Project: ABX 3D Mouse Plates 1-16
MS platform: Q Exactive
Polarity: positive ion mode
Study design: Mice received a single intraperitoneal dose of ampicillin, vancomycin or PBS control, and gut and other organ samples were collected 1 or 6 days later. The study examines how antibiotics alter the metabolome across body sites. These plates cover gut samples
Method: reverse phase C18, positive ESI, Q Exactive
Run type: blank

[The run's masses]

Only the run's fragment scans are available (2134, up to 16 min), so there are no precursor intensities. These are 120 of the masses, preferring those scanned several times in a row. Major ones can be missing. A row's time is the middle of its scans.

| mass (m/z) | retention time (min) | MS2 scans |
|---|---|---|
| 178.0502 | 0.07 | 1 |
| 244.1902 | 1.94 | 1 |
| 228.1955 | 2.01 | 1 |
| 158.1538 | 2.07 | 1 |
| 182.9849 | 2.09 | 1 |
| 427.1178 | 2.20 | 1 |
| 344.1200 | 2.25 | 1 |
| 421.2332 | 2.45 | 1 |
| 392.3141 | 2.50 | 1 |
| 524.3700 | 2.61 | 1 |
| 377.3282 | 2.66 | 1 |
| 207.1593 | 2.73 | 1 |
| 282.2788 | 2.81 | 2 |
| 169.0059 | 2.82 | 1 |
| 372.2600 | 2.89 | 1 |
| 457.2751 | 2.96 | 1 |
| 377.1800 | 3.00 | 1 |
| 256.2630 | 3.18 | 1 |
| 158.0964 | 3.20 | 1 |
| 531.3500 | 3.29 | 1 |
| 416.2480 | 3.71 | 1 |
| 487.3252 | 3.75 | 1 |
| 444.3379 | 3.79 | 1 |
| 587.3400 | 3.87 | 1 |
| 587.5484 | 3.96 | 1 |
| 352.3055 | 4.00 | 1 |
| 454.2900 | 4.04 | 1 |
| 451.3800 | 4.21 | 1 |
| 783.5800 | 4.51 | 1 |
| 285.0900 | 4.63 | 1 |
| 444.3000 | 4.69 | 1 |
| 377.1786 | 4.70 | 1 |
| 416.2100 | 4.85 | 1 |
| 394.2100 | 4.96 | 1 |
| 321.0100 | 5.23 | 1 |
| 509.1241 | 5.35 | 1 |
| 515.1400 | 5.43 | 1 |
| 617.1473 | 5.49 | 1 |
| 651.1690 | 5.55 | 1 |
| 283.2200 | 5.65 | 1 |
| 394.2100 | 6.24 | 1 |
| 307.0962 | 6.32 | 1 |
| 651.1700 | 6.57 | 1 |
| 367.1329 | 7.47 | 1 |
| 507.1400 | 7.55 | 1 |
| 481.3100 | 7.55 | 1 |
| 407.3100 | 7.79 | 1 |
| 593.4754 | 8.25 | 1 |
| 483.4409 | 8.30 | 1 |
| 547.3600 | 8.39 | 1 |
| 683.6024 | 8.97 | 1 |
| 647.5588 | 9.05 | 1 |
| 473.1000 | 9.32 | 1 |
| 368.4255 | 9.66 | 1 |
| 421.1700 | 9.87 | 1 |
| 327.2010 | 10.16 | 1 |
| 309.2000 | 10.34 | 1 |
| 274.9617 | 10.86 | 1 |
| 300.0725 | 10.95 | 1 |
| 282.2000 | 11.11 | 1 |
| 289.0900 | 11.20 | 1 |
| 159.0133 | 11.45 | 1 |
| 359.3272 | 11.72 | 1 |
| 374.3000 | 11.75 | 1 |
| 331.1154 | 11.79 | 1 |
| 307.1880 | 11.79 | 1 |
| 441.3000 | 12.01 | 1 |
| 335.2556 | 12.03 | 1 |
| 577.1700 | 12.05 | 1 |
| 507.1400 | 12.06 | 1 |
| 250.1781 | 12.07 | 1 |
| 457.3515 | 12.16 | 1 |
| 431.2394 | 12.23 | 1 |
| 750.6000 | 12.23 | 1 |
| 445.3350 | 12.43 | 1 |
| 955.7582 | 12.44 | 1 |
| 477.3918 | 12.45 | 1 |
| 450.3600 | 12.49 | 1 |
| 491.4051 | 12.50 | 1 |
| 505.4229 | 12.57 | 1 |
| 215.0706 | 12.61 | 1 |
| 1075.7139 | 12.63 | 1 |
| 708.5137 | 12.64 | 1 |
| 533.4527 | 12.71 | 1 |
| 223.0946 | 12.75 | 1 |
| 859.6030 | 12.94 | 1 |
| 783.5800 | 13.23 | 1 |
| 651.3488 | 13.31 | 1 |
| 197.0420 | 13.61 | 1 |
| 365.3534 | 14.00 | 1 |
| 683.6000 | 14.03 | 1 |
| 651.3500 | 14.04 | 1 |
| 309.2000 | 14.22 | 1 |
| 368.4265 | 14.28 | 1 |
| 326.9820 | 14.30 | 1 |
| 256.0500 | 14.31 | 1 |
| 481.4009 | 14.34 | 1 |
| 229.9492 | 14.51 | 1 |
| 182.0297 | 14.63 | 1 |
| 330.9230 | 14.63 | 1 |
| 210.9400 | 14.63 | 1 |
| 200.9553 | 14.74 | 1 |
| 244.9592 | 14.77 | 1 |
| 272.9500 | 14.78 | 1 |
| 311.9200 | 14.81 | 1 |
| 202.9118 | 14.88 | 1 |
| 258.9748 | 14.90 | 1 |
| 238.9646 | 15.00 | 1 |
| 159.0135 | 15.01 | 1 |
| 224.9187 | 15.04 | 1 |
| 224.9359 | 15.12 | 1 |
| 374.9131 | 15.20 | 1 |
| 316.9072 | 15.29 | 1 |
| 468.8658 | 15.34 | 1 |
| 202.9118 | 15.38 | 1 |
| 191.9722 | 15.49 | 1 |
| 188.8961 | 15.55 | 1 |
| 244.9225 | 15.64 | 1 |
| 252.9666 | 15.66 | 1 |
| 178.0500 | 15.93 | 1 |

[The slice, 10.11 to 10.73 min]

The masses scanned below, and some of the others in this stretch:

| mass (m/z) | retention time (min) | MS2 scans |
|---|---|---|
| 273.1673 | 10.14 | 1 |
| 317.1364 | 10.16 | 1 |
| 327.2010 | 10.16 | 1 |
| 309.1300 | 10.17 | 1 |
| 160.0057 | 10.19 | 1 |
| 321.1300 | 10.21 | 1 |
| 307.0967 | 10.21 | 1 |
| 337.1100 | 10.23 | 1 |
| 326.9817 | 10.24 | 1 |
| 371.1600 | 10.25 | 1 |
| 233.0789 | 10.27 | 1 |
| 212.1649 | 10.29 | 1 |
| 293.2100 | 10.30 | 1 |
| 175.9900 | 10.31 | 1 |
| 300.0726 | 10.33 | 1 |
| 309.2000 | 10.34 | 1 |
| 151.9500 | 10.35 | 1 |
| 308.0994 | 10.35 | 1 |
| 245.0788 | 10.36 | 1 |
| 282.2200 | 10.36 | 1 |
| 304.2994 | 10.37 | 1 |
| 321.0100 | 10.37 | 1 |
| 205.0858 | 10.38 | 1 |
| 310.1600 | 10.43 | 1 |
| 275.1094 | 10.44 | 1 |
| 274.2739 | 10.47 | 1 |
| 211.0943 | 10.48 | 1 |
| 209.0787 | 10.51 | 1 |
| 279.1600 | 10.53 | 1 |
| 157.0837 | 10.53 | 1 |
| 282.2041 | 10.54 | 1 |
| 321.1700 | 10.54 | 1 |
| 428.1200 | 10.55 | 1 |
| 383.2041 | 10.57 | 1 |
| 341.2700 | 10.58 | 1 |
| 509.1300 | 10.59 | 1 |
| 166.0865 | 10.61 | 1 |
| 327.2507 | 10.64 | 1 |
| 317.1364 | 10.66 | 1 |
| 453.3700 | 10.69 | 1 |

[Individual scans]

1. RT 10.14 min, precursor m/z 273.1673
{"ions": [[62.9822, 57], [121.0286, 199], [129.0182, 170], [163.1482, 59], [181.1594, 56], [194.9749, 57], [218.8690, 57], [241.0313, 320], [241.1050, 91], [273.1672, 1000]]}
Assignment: Low-mass fragments fit 163.1482 C12H19+. No formula scored well. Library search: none.

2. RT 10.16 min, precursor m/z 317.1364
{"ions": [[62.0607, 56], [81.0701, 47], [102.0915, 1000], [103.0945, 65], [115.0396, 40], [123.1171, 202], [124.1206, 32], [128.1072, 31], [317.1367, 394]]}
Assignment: Low-mass fragments fit 123.1171 C9H15+, 62.0607 C2H8NO+. No formula scored well. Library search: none.

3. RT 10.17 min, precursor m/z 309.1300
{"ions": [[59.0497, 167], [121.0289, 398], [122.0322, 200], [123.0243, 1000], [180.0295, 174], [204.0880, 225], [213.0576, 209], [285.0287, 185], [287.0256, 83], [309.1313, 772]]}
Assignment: Probably not a sample metabolite as such: calcium adduct ion, CaC14H25N2OS+.

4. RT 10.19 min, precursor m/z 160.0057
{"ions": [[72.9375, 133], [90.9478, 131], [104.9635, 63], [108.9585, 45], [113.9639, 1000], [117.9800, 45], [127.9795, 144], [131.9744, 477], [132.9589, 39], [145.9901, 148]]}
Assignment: Reads as inorganic or metal-containing ion.

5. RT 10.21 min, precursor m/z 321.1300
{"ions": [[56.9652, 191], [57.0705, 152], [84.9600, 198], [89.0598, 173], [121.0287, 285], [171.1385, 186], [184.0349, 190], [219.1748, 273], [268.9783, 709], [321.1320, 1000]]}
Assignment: Low-mass fragments fit 89.0598 C4H9O2+, 57.0705 C4H9+. Commonly read as 89.0598 (polyethylene glycol unit), though other structures fit. No formula scored well. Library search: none.

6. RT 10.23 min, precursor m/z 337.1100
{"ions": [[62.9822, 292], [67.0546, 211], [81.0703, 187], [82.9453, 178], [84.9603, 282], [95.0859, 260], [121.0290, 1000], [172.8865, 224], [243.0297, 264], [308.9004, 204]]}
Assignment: Low-mass fragments fit 95.0859 C7H11+, 81.0703 C6H9+, 67.0546 C5H7+. No formula scored well. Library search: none.

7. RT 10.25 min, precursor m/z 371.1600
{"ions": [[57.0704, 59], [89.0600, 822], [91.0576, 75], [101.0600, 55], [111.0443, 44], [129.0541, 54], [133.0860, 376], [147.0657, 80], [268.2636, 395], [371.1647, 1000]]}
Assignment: Low-mass fragments fit 89.0600 C4H9O2+, 57.0704 C4H9+. Commonly read as 89.0600 (polyethylene glycol unit), though other structures fit. No formula scored well. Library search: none.

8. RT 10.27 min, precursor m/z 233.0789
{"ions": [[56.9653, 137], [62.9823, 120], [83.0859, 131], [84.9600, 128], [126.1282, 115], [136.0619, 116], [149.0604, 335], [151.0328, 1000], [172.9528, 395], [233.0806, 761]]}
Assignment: Low-mass fragments fit 83.0859 C6H11+. No formula scored well. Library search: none.

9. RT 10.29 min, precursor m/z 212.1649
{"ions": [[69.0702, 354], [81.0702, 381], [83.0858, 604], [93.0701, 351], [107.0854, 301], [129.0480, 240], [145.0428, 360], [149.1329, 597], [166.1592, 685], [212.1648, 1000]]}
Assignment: Composition C12H22NO2+; not identified further.
Possible structures (probability):
azacyclotridecane-2,13-dione, O=C1CCCCCCCCCCC(=O)N1 as [M+H]+ 0.16
12-amino-12-oxododecanoic acid, NC(=O)CCCCCCCCCCC(=O)O as [M+H-H2O]+ (in silico) 0.09
something else 0.75
Annotated peaks:
69.0702: C5H9+
81.0702: C6H9+
83.0858: C6H11+
93.0701: C7H9+
107.0854: C8H11+
149.1329: C11H17+ loss of CH5NO2
166.1592: C11H20N+ loss of CH2O2
212.1648: precursor

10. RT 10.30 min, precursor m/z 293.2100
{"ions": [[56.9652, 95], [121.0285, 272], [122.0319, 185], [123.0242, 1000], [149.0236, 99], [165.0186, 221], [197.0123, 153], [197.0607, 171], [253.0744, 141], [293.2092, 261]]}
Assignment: Formula candidates: C18H29O3+ 0.17. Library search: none.

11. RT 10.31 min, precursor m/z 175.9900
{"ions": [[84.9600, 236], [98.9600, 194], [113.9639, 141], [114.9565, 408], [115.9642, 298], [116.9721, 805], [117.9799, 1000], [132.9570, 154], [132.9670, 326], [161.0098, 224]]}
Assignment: Reads as inorganic or metal-containing ion.

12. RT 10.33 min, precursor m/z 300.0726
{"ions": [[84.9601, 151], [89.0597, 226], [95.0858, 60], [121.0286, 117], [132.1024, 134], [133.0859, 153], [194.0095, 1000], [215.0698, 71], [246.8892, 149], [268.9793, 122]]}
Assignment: Ion formula probably C13H18NO3S2+.
Possible structures for C13H17NO3S2 [M+H]+ (probability):
OCCOCCOCCSc1nc2ccccc2s1 0.20
something else 0.80
Annotated peaks:
95.0858: C7H11+
132.1024: C6H14NO2+
194.0095: C9H8NS2+

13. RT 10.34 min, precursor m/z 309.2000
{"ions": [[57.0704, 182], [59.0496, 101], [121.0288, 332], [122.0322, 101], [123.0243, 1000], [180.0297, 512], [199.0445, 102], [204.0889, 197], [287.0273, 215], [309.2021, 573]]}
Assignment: Low-mass fragments fit 59.0496 C3H7O+, 57.0704 C4H9+. No formula scored well. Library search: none.

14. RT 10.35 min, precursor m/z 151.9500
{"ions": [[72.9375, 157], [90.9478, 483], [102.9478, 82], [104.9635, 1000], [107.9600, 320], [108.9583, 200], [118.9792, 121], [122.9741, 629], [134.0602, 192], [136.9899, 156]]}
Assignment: Reads as inorganic or metal-containing ion.

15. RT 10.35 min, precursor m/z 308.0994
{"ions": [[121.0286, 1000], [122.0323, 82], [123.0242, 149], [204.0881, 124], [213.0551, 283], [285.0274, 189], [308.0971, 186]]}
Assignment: No formula scored well. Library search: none.

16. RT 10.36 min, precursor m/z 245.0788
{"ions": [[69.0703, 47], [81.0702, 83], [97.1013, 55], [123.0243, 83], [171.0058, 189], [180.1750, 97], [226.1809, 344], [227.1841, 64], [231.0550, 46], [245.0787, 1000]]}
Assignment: Composition C12H14NaO4+; not identified further.

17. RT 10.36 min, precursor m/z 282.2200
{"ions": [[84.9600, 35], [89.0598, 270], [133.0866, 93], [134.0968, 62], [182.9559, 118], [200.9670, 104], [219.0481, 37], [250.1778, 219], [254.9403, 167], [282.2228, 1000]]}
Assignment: Low-mass fragments fit 134.0968 C9H12N+. No formula scored well. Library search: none.

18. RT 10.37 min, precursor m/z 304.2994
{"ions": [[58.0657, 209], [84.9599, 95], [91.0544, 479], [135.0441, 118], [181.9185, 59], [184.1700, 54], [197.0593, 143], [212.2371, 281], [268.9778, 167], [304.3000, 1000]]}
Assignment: Composition C21H38N+; not identified further. Likely class: Benzene and substituted derivatives.
Annotated peaks:
58.0657: C3H8N+
91.0544: C7H7+
212.2371: C14H30N+ loss of C7H8
304.3000: precursor

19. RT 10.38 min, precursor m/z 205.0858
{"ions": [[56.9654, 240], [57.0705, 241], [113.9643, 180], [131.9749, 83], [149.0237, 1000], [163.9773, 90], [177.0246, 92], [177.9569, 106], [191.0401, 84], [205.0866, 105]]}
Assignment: C12H13O3+; most likely C12H12O3 as [M+H]+. No structure assigned.
Annotated peaks:
57.0705: C4H9+
149.0237: C8H5O3+ loss of C4H8
205.0866: precursor

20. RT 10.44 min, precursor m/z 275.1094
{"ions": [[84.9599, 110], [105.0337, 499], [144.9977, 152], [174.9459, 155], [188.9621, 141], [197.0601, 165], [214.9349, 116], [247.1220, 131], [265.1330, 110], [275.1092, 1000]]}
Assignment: No formula scored well. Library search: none.

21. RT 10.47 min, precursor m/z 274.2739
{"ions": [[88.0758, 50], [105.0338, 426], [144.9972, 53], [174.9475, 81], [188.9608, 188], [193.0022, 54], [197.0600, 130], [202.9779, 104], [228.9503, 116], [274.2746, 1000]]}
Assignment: Ion formula probably C16H36NO2+.

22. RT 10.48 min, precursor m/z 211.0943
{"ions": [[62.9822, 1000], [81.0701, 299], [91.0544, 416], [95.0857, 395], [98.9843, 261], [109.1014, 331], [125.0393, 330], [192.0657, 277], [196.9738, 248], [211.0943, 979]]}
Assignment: Ion formula probably C9H16NaO4+.
Possible structures for C9H16O4 [M+Na]+ (probability):
Azelaic acid, O=C(O)CCCCCCCC(=O)O 0.25
something else 0.75
Annotated peaks:
81.0701: C6H9+
91.0544: C7H7+
95.0857: C7H11+
109.1014: C8H13+
211.0943: precursor

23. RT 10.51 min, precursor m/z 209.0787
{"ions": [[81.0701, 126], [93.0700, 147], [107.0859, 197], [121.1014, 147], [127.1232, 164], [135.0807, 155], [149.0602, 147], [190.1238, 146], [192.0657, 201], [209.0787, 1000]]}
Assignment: Low-mass fragments fit 107.0859 C8H11+, 93.0700 C7H9+, 81.0701 C6H9+. No formula scored well. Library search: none.

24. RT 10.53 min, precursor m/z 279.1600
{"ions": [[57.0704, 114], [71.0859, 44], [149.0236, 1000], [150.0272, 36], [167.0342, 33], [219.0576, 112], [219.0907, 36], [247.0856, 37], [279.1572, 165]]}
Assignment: [M+H]+ of C16H22O4; a weak lead is MEHP, CCCCC(CC)COC(=O)c1ccccc1C(=O)O or something close to it.
Possible structures for C16H22O4 [M+H]+ (probability):
MEHP, CCCCC(CC)COC(=O)c1ccccc1C(=O)O 0.32
Octyl hydrogen phthalate, CCCCCCCCOC(=O)c1ccccc1C(=O)O 0.04
something else 0.64
Annotated peaks:
57.0704: C4H9+
71.0859: C5H11+
149.0236: C8H5O3+
279.1572: precursor

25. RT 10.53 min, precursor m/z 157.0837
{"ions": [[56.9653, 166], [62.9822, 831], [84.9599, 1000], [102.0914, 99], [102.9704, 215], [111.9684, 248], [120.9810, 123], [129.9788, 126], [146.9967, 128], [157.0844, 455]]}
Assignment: No formula scored well. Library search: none.

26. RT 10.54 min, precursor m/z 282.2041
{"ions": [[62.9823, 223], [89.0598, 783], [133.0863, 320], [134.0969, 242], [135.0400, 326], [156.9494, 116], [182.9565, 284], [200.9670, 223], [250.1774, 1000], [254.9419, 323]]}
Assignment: Neutral losses: CH4O to 250.1774. Low-mass fragments fit 89.0598 C4H9O2+. Commonly read as 89.0598 (polyethylene glycol unit), though other structures fit. No formula scored well. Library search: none.

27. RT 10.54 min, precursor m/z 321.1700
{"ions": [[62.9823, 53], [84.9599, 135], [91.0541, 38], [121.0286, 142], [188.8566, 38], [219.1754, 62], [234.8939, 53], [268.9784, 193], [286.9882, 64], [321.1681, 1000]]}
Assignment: Low-mass fragments fit 91.0541 C7H7+. Commonly read as 91.0541 (benzyl or tropylium), though other structures fit. No formula scored well. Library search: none.

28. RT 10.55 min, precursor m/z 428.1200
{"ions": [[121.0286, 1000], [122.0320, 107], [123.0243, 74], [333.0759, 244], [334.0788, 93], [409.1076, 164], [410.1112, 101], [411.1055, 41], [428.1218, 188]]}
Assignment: Neutral losses: H2O to 410.1112. Formula candidates: C17H23N3O8P+ 0.16. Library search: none.

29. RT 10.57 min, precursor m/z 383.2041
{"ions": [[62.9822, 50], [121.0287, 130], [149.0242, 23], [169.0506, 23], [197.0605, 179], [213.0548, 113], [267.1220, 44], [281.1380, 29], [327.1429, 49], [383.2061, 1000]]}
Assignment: Composition C18H32NaO7+; not identified further.

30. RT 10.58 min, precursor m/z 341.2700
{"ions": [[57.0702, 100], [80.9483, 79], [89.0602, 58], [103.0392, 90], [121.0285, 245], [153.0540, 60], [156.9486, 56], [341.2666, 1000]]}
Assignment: Low-mass fragments fit 103.0392 C4H7O3+, 89.0602 C4H9O2+, 57.0702 C4H9+. Commonly read as 89.0602 (polyethylene glycol unit), though other structures fit. No formula scored well. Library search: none.

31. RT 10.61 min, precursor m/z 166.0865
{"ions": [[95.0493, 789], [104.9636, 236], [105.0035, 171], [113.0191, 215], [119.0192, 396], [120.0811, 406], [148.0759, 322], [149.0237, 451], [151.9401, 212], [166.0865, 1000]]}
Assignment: C9H12NO2+; most likely C9H11NO2 as [M+H]+. No structure assigned.

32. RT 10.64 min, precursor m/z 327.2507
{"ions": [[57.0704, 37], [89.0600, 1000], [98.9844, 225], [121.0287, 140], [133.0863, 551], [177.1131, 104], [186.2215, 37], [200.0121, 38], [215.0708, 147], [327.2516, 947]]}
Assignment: Ion formula probably C17H36NaO4+.

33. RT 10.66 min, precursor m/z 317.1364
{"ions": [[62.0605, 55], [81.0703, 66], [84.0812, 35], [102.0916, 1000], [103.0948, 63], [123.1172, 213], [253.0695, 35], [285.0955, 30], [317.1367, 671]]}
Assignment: Low-mass fragments fit 123.1172 C9H15+, 81.0703 C6H9+, 62.0605 C2H8NO+. No formula scored well. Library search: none.

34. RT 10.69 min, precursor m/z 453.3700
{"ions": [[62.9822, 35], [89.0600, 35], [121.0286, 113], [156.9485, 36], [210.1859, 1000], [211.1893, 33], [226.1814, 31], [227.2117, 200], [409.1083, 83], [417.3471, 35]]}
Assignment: Formula candidates: C26H49N2O4+ 0.25. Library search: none.

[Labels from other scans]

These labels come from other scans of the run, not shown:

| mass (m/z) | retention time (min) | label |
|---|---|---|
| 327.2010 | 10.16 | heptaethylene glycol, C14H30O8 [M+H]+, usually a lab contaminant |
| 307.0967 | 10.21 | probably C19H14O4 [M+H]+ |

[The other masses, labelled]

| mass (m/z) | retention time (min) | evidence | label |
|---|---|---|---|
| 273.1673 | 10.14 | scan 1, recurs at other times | not assigned (perhaps background, or a peak's tail) |
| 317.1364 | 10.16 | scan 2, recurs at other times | not assigned (perhaps background, or a peak's tail) |
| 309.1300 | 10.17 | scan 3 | probably a calcium adduct ion |
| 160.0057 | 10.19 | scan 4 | probably an inorganic or metal-containing ion |
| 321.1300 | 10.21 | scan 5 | not assigned |
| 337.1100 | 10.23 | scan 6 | not assigned |
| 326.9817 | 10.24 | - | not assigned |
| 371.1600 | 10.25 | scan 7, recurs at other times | not assigned (perhaps background, or a peak's tail) |
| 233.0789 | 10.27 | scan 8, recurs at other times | not assigned (perhaps background, or a peak's tail) |
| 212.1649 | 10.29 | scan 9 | C12H22NO2+ |
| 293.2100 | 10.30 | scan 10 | not assigned |
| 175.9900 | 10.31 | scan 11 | probably an inorganic or metal-containing ion |
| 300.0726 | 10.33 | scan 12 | tentatively C13H18NO3S2+ |
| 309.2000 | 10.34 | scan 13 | not assigned |
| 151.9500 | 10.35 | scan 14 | probably an inorganic or metal-containing ion |
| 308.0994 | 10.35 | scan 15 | not assigned |
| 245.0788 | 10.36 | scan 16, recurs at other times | probably C12H14NaO4+ (perhaps background, or a peak's tail) |
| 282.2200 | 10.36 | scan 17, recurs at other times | not assigned (perhaps background, or a peak's tail) |
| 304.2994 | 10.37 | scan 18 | C21H38N+ |
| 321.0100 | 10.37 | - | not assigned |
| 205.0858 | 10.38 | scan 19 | probably C12H12O3 [M+H]+ |
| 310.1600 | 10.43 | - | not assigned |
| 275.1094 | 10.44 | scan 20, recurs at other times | not assigned (perhaps background, or a peak's tail) |
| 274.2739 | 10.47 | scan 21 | tentatively C16H36NO2+ |
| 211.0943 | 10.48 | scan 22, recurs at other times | tentatively C9H16NaO4+ (perhaps background, or a peak's tail) |
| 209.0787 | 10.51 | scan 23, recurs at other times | not assigned (perhaps background, or a peak's tail) |
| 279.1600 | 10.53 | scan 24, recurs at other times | tentatively MEHP or an isomer, C16H22O4 [M+H]+, usually a lab contaminant (perhaps background, or a peak's tail) |
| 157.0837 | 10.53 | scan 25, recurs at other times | not assigned (perhaps background, or a peak's tail) |
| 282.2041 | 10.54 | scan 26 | not assigned |
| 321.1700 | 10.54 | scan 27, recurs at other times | not assigned (perhaps background, or a peak's tail) |
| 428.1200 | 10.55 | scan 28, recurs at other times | not assigned (perhaps background, or a peak's tail) |
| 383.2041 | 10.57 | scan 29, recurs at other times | probably C18H32NaO7+ (perhaps background, or a peak's tail) |
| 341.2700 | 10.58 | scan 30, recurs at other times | not assigned (perhaps background, or a peak's tail) |
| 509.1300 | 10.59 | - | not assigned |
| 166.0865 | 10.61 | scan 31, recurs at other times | probably C9H11NO2 [M+H]+ (perhaps background, or a peak's tail) |
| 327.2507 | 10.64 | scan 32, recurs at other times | tentatively C17H36NaO4+ (perhaps background, or a peak's tail) |
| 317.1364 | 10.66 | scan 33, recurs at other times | not assigned (perhaps background, or a peak's tail) |
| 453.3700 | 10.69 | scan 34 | not assigned |